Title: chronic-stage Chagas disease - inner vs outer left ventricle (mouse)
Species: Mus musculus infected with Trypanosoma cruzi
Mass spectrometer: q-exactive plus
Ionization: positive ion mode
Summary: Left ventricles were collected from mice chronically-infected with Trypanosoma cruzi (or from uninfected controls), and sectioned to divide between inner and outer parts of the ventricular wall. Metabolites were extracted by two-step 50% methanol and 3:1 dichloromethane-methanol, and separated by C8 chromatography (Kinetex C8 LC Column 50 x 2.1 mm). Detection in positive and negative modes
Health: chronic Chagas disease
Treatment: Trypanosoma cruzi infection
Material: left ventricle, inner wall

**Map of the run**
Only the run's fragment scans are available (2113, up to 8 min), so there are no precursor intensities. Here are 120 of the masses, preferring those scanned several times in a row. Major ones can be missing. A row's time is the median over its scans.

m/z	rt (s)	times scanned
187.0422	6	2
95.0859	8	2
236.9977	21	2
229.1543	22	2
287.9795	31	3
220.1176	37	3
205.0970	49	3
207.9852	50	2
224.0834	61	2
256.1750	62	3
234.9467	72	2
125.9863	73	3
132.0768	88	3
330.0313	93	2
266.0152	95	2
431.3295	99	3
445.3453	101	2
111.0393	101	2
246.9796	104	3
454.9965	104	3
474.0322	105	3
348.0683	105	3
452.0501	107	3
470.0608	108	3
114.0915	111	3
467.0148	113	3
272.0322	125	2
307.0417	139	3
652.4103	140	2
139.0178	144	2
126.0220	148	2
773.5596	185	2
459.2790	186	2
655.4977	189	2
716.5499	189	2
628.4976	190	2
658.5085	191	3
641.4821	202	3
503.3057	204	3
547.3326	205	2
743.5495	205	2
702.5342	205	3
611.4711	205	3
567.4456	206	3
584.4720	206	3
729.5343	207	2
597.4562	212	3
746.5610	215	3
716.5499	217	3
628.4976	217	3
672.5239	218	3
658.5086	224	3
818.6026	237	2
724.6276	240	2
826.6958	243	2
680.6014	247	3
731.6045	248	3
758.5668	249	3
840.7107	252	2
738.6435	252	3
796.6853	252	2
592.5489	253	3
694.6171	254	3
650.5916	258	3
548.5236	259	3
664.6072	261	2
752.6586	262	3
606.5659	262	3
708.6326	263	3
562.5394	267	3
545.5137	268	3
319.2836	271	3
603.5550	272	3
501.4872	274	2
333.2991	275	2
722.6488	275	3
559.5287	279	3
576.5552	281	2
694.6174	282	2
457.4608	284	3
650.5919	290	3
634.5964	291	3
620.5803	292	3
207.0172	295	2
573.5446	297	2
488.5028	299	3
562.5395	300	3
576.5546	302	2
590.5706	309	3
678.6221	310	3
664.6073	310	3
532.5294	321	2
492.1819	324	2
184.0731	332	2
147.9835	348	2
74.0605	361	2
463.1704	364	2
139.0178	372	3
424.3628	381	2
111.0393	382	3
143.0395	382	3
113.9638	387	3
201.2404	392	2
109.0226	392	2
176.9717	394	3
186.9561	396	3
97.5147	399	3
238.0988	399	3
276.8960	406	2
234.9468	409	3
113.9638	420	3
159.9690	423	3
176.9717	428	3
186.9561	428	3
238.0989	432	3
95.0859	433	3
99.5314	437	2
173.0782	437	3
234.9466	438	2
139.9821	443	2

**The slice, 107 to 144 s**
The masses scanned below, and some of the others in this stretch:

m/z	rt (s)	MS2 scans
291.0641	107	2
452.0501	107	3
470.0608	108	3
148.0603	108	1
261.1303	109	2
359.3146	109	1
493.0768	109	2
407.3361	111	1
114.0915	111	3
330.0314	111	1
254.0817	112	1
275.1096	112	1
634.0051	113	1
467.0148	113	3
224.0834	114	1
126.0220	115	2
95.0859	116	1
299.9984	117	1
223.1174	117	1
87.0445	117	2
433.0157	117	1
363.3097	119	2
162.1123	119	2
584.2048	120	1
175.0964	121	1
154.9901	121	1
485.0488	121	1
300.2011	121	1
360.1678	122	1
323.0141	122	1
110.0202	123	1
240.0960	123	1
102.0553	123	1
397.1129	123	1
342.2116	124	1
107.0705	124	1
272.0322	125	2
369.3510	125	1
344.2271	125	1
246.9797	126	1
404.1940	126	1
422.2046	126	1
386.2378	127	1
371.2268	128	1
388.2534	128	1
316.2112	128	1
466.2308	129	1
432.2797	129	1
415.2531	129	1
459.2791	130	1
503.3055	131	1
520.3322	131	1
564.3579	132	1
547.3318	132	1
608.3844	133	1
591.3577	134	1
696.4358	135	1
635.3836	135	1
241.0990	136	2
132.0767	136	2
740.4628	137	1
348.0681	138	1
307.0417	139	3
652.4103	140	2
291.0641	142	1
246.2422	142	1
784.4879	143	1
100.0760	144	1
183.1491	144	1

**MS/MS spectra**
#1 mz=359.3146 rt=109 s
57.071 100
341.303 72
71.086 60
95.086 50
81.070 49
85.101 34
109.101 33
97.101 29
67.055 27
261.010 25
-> A weak lead: MG 18:0, C21H42O4, [M+H]+.
Peak formulas, by exact mass:
57.071: C4H9+
67.055: C5H7+
71.086: C5H11+
81.070: C6H9+
85.101: C6H13+
95.086: C7H11+
97.101: C7H13+
109.101: C8H13+

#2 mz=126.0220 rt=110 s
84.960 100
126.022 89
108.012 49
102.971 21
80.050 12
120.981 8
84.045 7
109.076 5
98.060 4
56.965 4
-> Taurine, NCCS(=O)(=O)O; C2H7NO3S, [M+H]+. No standard was run.

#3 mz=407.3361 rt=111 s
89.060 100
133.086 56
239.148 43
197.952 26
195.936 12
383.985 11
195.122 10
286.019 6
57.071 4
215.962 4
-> Tentatively Laureth-5, CCCCCCCCCCCCOCCOCCOCCOCCOCCO or a related isomer (C22H46O6, [M+H]+). Class: Organooxygen compounds.
Candidates for C22H46O6 [M+H]+, with the chance of each:
Laureth-5, CCCCCCCCCCCCOCCOCCOCCOCCOCCO: 0.18
not listed: 0.82
Peak formulas, by exact mass:
57.071: C4H9+
195.122: C8H19O5+

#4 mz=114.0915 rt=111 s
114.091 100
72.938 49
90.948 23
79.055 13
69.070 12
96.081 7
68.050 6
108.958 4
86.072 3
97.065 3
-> Ion C6H12NO+, likely [M+H]+ of C6H11NO; structure open.

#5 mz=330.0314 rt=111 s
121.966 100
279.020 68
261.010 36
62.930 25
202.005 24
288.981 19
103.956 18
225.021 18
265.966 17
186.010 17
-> Not annotated.

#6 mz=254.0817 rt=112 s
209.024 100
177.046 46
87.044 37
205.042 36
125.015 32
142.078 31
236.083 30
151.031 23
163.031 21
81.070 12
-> Precursor loses C2H7N to 209.024. Small ions: 87.044 C4H7O2+.

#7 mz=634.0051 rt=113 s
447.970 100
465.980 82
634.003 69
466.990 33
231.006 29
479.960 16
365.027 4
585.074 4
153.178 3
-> Reads as inorganic or metal-containing ion.

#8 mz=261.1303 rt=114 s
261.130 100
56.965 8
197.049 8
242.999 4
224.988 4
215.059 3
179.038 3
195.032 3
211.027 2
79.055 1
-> Composition C10H22NaO6+; not identified further. Another ion of the same compound would help confirm this.

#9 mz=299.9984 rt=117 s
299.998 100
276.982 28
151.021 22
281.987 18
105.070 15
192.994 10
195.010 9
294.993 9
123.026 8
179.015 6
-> Probably not a sample metabolite as such: iron adduct ion, FeC10H14NO4S+.

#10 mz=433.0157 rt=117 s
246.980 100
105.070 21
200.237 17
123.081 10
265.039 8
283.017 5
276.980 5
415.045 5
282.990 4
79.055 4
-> Small ions: 123.081 C8H11O+, 105.070 C8H9+. Tentative formulas, best first: C12H16N2NaO10P2+, score 0.10.

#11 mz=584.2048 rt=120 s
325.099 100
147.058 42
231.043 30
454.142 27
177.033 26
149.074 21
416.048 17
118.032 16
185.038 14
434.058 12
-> Ion C21H38N5O10S2+, likely [M+H]+ of C21H37N5O10S2; structure open. This scan alone may not settle the call.
Candidates for C21H37N5O10S2 [M+H]+, with the chance of each:
CC(C)(CO)C(O)C(=O)NCCC(=O)NCCSSCC(NC(=O)CCC(N)C(=O)O)C(=O)NCC(=O)O (in silico): 0.19
not listed: 0.81
Peak formulas, by exact mass:
118.032: C4H8NOS+
147.058: C5H11N2OS+
149.074: C5H13N2OS+
177.033: C5H9N2O3S+
185.038: C7H9N2O2S+
454.142: C15H28N5O7S2+

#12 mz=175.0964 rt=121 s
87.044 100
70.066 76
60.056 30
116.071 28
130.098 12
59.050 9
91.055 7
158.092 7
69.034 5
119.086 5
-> Small ions: 158.092 C6H12N3O2+, 130.098 C5H12N3O+, 116.071 C5H10NO2+, 87.044 C4H7O2+, 70.066 C4H8N+, 69.034 C4H5O+, 59.050 C3H7O+.

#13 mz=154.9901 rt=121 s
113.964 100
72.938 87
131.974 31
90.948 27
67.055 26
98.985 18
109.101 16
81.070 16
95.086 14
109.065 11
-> Probably not a sample metabolite as such: iron adduct ion, FeC4H7N2O+.

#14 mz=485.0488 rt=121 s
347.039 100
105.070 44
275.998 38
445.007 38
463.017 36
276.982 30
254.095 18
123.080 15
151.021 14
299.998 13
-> Small ions: 123.080 C8H11O+, 105.070 C8H9+. Tentative formulas, best first: C18H17N2O12S+, score 0.10.

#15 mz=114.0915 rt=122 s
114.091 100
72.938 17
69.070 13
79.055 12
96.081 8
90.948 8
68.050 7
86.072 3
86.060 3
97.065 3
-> [M+H]+ of C6H11NO; best candidate, uncertain: Caprolactam, OC1=NCCCCC1.
Candidates, with the chance of each:
Caprolactam, OC1=NCCCCC1 as [M+H]+: 0.68
Aminocaproic acid, NCCCCCC(=O)O as [M+H-H2O]+: 0.04
not listed: 0.28
Peak formulas, by exact mass:
68.050: C4H6N+
69.070: C5H9+
79.055: C6H7+
86.060: C4H8NO+
96.081: C6H10N+
97.065: C6H9O+
114.091: C6H12NO+ precursor

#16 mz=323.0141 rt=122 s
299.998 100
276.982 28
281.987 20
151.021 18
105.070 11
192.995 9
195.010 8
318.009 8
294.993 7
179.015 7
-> Probably not a sample metabolite as such: iron adduct ion, FeC12H15N2O3S+.

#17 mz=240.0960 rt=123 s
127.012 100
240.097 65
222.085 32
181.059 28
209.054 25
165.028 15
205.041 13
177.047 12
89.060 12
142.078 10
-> Precursor loses H2O to 222.085, CH5N to 209.054. Small ions: 89.060 C4H9O2+.

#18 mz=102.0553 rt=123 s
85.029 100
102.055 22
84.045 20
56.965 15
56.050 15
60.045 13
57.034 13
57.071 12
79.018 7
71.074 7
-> Ion C4H8NO2+, likely [M+H]+ of C4H7NO2; structure open.
Candidates for C4H7NO2 [M+H]+, with the chance of each:
Acetoacetamide, CC(=O)CC(N)=O: 0.33
not listed: 0.67
Peak formulas, by exact mass:
56.050: C3H6N+
57.034: C3H5O+
60.045: C2H6NO+
84.045: C4H6NO+
85.029: C4H5O2+
102.055: C4H8NO2+ precursor

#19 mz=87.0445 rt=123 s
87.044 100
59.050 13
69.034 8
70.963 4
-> Ion C4H7O2+, likely [M+H]+ of C4H6O2; structure open.
Candidates for C4H6O2 [M+H]+, with the chance of each:
1,4-Butynediol, OCC#CCO: 0.07
CC(O)=CC=O: 0.07
oxetane-2-carbaldehyde, O=CC1CCO1: 0.05
2-hydroxybut-2-enal, CC=C(O)C=O: 0.04
3,3-dimethyloxiran-2-one, CC1(C)OC1=O: 0.04
not listed: 0.73
Peak formulas, by exact mass:
59.050: C3H7O+
69.034: C4H5O+
87.044: C4H7O2+ precursor

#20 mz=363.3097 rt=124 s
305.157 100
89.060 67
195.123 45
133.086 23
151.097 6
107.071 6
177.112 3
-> Ion C20H43O5+, likely [M+H]+ of C20H42O5; structure open. Class: Organooxygen compounds.
Peak formulas, by exact mass:
107.071: C4H11O3+
151.097: C6H15O4+
195.123: C8H19O5+

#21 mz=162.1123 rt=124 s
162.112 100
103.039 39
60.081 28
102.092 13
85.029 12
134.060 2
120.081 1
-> Composition C7H16NO3+; not identified further.
Peak formulas, by exact mass:
60.081: C3H10N+
85.029: C4H5O2+
102.092: C5H12NO+
103.039: C4H7O3+
162.112: C7H16NO3+ precursor

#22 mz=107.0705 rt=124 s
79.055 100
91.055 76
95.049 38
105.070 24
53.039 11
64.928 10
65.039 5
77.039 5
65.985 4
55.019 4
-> Tentative composition C4H11O3+. This spectrum alone may not be enough to confirm it. Some main peaks are unassigned, so the spectrum may be mixed.

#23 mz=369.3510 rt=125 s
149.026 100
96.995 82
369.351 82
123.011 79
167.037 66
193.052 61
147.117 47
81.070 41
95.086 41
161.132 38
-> Composition C27H45+; not identified further.

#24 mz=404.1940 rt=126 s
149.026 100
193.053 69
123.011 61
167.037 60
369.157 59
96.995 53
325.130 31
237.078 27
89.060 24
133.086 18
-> Small ions: 89.060 C4H9O2+.

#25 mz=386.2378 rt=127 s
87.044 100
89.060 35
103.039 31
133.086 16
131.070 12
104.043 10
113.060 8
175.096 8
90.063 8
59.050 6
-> Ion C16H36NO9+, likely [M+NH4]+ of C16H32O9; structure open.
Candidates for C16H32O9 [M+NH4]+, with the chance of each:
CCOC(=O)COCCOCCOCCOCCOCCOCCO: 0.11
OCCOCCOCCOC=COCCOCCOCCOCCO (in silico): 0.03
not listed: 0.86
Peak formulas, by exact mass:
59.050: C3H7O+
87.044: C4H7O2+
89.060: C4H9O2+
103.039: C4H7O3+
113.060: C6H9O2+
131.070: C6H11O3+
175.096: C8H15O4+

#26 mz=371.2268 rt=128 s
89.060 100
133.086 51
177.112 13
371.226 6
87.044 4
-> Composition C16H35O9+; not identified further. Class: Organooxygen compounds.
Peak formulas, by exact mass:
87.044: C4H7O2+
89.060: C4H9O2+
371.226: C16H35O9+ precursor

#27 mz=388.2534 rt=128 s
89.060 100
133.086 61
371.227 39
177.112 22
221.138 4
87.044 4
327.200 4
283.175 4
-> Octaethylene glycol, OCCOCCOCCOCCOCCOCCOCCOCCO; C16H34O9, [M+NH4]+. No standard was run. Class: Organooxygen compounds.
Candidates for C16H34O9 [M+NH4]+, with the chance of each:
Octaethylene glycol, OCCOCCOCCOCCOCCOCCOCCOCCO: 0.92
not listed: 0.08
Peak formulas, by exact mass:
87.044: C4H7O2+
89.060: C4H9O2+ (piece *CCOCCO)
371.227: C16H35O9+

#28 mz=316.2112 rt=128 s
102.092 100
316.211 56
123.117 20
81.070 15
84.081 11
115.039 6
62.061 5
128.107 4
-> Ion C16H30NO5+, likely [M+H]+ of C16H29NO5; structure open. Class: Fatty Acyls.
Candidates for C16H29NO5 [M+H]+, with the chance of each:
COC(=O)CCC(=O)OCCN1C(C)(C)CC(O)CC1(C)C: 0.11
CC1(C)CC(OC(=O)CCCC(=O)O)CC(C)(C)N1CCO (in silico): 0.03
COC(=O)CCC(=O)OC1CC(C)(C)N(CCO)C(C)(C)C1 (in silico): 0.03
not listed: 0.83
Peak formulas, by exact mass:
62.061: C2H8NO+
81.070: C6H9+
84.081: C5H10N+
102.092: C5H12NO+
115.039: C5H7O3+
123.117: C9H15+
128.107: C7H14NO+
316.211: C16H30NO5+ precursor

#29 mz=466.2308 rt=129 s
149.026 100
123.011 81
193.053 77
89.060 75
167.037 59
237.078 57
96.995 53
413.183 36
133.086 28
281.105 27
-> Small ions: 89.060 C4H9O2+.

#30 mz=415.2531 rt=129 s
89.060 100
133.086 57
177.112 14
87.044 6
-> C18H38O10, [M+H]+: Nonaethylene glycol or an isomer (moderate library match). C(COCCOCCOCCOCCOCCOCCOCCO)OCCO. Compound class: Organic oxygen compounds > Organooxygen compounds.
Peak formulas, by exact mass:
87.044: C4H7O2+
89.060: C4H9O2+

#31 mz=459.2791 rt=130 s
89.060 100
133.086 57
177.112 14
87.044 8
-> Composition C20H43O11+; not identified further. Class: Organooxygen compounds.
Peak formulas, by exact mass:
87.044: C4H7O2+
89.060: C4H9O2+

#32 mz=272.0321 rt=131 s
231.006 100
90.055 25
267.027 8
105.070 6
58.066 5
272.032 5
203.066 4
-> Small ions: 105.070 C8H9+, 90.055 C3H8NO2+, 58.066 C3H8N+. Tentative formulas, best first: C11H11ClNO5+, score 0.17.

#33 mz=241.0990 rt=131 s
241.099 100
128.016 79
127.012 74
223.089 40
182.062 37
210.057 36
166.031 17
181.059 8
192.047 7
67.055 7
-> Probably not a sample metabolite as such: iron adduct ion, FeC10H21N2O+.

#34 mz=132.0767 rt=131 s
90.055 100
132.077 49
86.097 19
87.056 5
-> Likely Creatine, CN(CC(=O)O)C(=N)N (C4H9N3O2, [M+H]+). Class: Carboxylic acids and derivatives.
Candidates for C4H9N3O2 [M+H]+, with the chance of each:
Creatine, CN(CC(=O)O)C(=N)N: 0.88
not listed: 0.12
Peak formulas, by exact mass:
87.056: C3H7N2O+
90.055: C3H8NO2+
132.077: C4H10N3O2+ precursor

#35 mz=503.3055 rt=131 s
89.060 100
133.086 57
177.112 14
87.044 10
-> Putatively undecaethylene glycol (C22H46O12, [M+H]+): OCCOCCOCCOCCOCCOCCOCCOCCOCCOCCOCCO. Compound class: Organic oxygen compounds / Organooxygen compounds.
Peak formulas, by exact mass:
87.044: C4H7O2+
89.060: C4H9O2+ (piece *CCOCCO)

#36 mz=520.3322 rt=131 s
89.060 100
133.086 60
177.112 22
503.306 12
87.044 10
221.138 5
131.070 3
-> Appears at about the same time as scan 35, and together they fit one molecule, C22H46O12, as [M+H]+ there and [M+NH4]+ here. C22H46O12, seen as [M+NH4]+. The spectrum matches undecaethylene glycol, C(COCCOCCOCCOCCOCCO)OCCOCCOCCOCCOCCO (MSI level 2). (Organic oxygen compounds > Organooxygen compounds).
Peak formulas, by exact mass:
87.044: C4H7O2+
89.060: C4H9O2+ (piece *CCOCCO)
131.070: C6H11O3+
221.138: C10H21O5+ (piece *CCOCCOCCOCCOCCO)
503.306: C22H47O12+

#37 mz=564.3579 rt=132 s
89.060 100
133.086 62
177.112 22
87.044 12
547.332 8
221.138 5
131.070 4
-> Neutral formula C24H50O13 ([M+NH4]+); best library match dodecaethylene glycol, SMILES OCCOCCOCCOCCOCCOCCOCCOCCOCCOCCOCCOCCO. (Organic oxygen compounds > Organooxygen compounds).
Peak formulas, by exact mass:
87.044: C4H7O2+
89.060: C4H9O2+ (piece *CCOCCO)
131.070: C6H11O3+
221.138: C10H21O5+ (piece *CCOCCOCCOCCOCCO)
547.332: C24H51O13+

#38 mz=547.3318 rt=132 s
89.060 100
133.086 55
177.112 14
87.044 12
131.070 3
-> Comes out with scan 37, and the two masses fit one molecule, C24H50O13, as [M+NH4]+ there and [M+H]+ here. [M+H]+ of C24H50O13; probably dodecaethylene glycol, OCCOCCOCCOCCOCCOCCOCCOCCOCCOCCOCCOCCO or a near isomer. Class: Organooxygen compounds.
Candidates for C24H50O13 [M+H]+, with the chance of each:
dodecaethylene glycol, OCCOCCOCCOCCOCCOCCOCCOCCOCCOCCOCCOCCO: 0.42
not listed: 0.58
Peak formulas, by exact mass:
87.044: C4H7O2+
89.060: C4H9O2+

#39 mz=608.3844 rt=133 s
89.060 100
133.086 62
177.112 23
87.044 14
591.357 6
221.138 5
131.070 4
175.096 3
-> Tentative: HO-PEG13-OH (C26H54O14, [M+NH4]+), OCCOCCOCCOCCOCCOCCOCCOCCOCCOCCOCCOCCOCCO, or a close isomer.
Peak formulas, by exact mass:
87.044: C4H7O2+
89.060: C4H9O2+
221.138: C10H21O5+

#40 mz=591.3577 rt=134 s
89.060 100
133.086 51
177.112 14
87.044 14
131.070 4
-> Elutes with scan 39, and together they fit one molecule, C26H54O14, as [M+NH4]+ there and [M+H]+ here. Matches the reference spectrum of HO-PEG13-OH. Formula C26H54O14, ion [M+H]+, structure OCCOCCOCCOCCOCCOCCOCCOCCOCCOCCOCCOCCOCCO.
Peak formulas, by exact mass:
87.044: C4H7O2+
89.060: C4H9O2+ (piece *CCOCCO)
131.070: C6H11O3+

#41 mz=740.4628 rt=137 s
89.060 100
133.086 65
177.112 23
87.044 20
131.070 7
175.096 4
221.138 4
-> Likely HO-PEG16-OH, OCCOCCOCCOCCOCCOCCOCCOCCOCCOCCOCCOCCOCCOCCOCCOCCO (C32H66O17, [M+NH4]+). Class: Organooxygen compounds.
Candidates for C32H66O17 [M+NH4]+, with the chance of each:
HO-PEG16-OH, OCCOCCOCCOCCOCCOCCOCCOCCOCCOCCOCCOCCOCCOCCOCCOCCO: 0.83
not listed: 0.17
Peak formulas, by exact mass:
87.044: C4H7O2+
89.060: C4H9O2+ (piece *CCOCCO)
131.070: C6H11O3+
175.096: C8H15O4+
221.138: C10H21O5+ (piece *CCOCCOCCOCCOCCO)

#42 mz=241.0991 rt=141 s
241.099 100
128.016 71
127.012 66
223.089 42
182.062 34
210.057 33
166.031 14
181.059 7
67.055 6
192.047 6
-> Probably not a sample metabolite as such: iron adduct ion, FeC10H21N2O+.

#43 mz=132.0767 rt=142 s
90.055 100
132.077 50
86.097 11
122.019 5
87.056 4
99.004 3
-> Likely Creatine, CN(CC(=O)O)C(=N)N (C4H9N3O2, [M+H]+). Class: Carboxylic acids and derivatives.
Candidates for C4H9N3O2 [M+H]+, with the chance of each:
Creatine, CN(CC(=O)O)C(=N)N: 0.88
not listed: 0.12
Peak formulas, by exact mass:
87.056: C3H7N2O+
90.055: C3H8NO2+
132.077: C4H10N3O2+ precursor

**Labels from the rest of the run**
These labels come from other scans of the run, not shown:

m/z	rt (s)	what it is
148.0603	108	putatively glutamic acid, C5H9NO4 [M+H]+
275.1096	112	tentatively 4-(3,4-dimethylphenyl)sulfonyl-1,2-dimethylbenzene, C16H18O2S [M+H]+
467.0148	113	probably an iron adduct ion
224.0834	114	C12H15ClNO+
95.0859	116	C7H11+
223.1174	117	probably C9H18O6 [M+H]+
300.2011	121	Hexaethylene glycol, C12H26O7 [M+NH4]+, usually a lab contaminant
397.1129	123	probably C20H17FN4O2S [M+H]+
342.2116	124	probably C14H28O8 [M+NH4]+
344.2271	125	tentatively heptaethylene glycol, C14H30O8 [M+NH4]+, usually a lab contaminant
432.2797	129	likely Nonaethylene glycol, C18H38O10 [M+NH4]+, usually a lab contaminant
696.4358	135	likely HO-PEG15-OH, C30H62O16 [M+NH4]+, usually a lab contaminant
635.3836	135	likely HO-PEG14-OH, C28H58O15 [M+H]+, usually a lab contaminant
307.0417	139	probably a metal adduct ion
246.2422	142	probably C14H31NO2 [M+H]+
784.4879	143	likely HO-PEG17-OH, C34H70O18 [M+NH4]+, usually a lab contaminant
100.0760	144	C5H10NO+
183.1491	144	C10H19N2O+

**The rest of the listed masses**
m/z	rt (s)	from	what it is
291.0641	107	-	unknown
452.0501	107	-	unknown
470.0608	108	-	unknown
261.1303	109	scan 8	probably C10H22NaO6+
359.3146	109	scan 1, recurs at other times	tentatively MG 18:0, C21H42O4 [M+H]+ (perhaps background, or a peak's tail)
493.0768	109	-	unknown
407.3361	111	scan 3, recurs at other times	tentatively Laureth-5 or an isomer, C22H46O6 [M+H]+, usually a lab contaminant (perhaps background, or a peak's tail)
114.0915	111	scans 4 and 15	tentatively Caprolactam, C6H11NO [M+H]+, usually a lab contaminant
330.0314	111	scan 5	unknown
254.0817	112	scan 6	unknown
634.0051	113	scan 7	probably an inorganic or metal-containing ion
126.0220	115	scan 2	likely Taurine, C2H7NO3S [M+H]+
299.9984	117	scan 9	probably an iron adduct ion
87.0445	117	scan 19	probably C4H6O2 [M+H]+
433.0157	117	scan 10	unknown
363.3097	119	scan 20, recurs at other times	probably C20H42O5 [M+H]+ (perhaps background, or a peak's tail)
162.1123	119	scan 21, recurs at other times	C7H16NO3+ (perhaps background, or a peak's tail)
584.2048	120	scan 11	probably C21H37N5O10S2 [M+H]+
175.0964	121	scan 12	unknown
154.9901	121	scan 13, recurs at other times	probably an iron adduct ion (perhaps background, or a peak's tail)
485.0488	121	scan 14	unknown
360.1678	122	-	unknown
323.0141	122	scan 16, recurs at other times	probably an iron adduct ion (perhaps background, or a peak's tail)
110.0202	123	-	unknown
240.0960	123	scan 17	unknown
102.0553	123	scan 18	probably C4H7NO2 [M+H]+
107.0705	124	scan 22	tentatively C4H11O3+ (the spectrum may be mixed)
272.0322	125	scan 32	unknown
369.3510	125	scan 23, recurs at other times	probably C27H45+ (perhaps background, or a peak's tail)
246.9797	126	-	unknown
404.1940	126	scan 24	unknown
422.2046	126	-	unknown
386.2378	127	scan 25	probably C16H32O9 [M+NH4]+
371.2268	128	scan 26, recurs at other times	C16H35O9+ (perhaps background, or a peak's tail)
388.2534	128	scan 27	Octaethylene glycol, C16H34O9 [M+NH4]+, usually a lab contaminant
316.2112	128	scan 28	probably C16H29NO5 [M+H]+
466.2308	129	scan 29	unknown
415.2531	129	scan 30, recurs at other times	tentatively Nonaethylene glycol or an isomer, C18H38O10 [M+H]+, usually a lab contaminant (perhaps background, or a peak's tail)
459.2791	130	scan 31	C20H43O11+, in a PEG-type series, so probably a contaminant
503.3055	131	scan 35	putatively undecaethylene glycol, C22H46O12 [M+H]+, usually a lab contaminant
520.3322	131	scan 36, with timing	probably [M+NH4]+ of the molecule that gives 503.3055 (putatively undecaethylene glycol), usually a lab contaminant
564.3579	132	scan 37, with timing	probably [M+NH4]+ of the molecule that gives 547.3318 (likely dodecaethylene glycol or an isomer), usually a lab contaminant
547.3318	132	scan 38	likely dodecaethylene glycol or an isomer, C24H50O13 [M+H]+, usually a lab contaminant
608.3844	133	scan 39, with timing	probably [M+NH4]+ of the molecule that gives 591.3577 (putatively HO-PEG13-OH), usually a lab contaminant
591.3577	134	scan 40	putatively HO-PEG13-OH, C26H54O14 [M+H]+, usually a lab contaminant
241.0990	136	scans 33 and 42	probably an iron adduct ion
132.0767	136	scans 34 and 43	likely Creatine, C4H9N3O2 [M+H]+
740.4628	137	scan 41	likely HO-PEG16-OH, C32H66O17 [M+NH4]+, usually a lab contaminant
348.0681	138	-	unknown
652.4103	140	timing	probably [M+NH4]+ of the molecule that gives 635.3836 (likely HO-PEG14-OH), usually a lab contaminant
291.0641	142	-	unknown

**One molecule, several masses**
- At 131 s, 2 masses probably come from one molecule, putatively undecaethylene glycol (C22H46O12), usually a lab contaminant: 503.3055 [M+H]+ and 520.3322 [M+NH4]+.
- At 132 s, 2 masses probably come from one molecule, likely dodecaethylene glycol or an isomer (C24H50O13), usually a lab contaminant: 547.3318 [M+H]+ and 564.3579 [M+NH4]+.
- At 134 s, 2 masses probably come from one molecule, putatively HO-PEG13-OH (C26H54O14), usually a lab contaminant: 591.3577 [M+H]+ and 608.3844 [M+NH4]+.
- At 135 s, 2 masses probably come from one molecule, likely HO-PEG14-OH (C28H58O15), usually a lab contaminant: 635.3836 [M+H]+ and 652.4103 [M+NH4]+.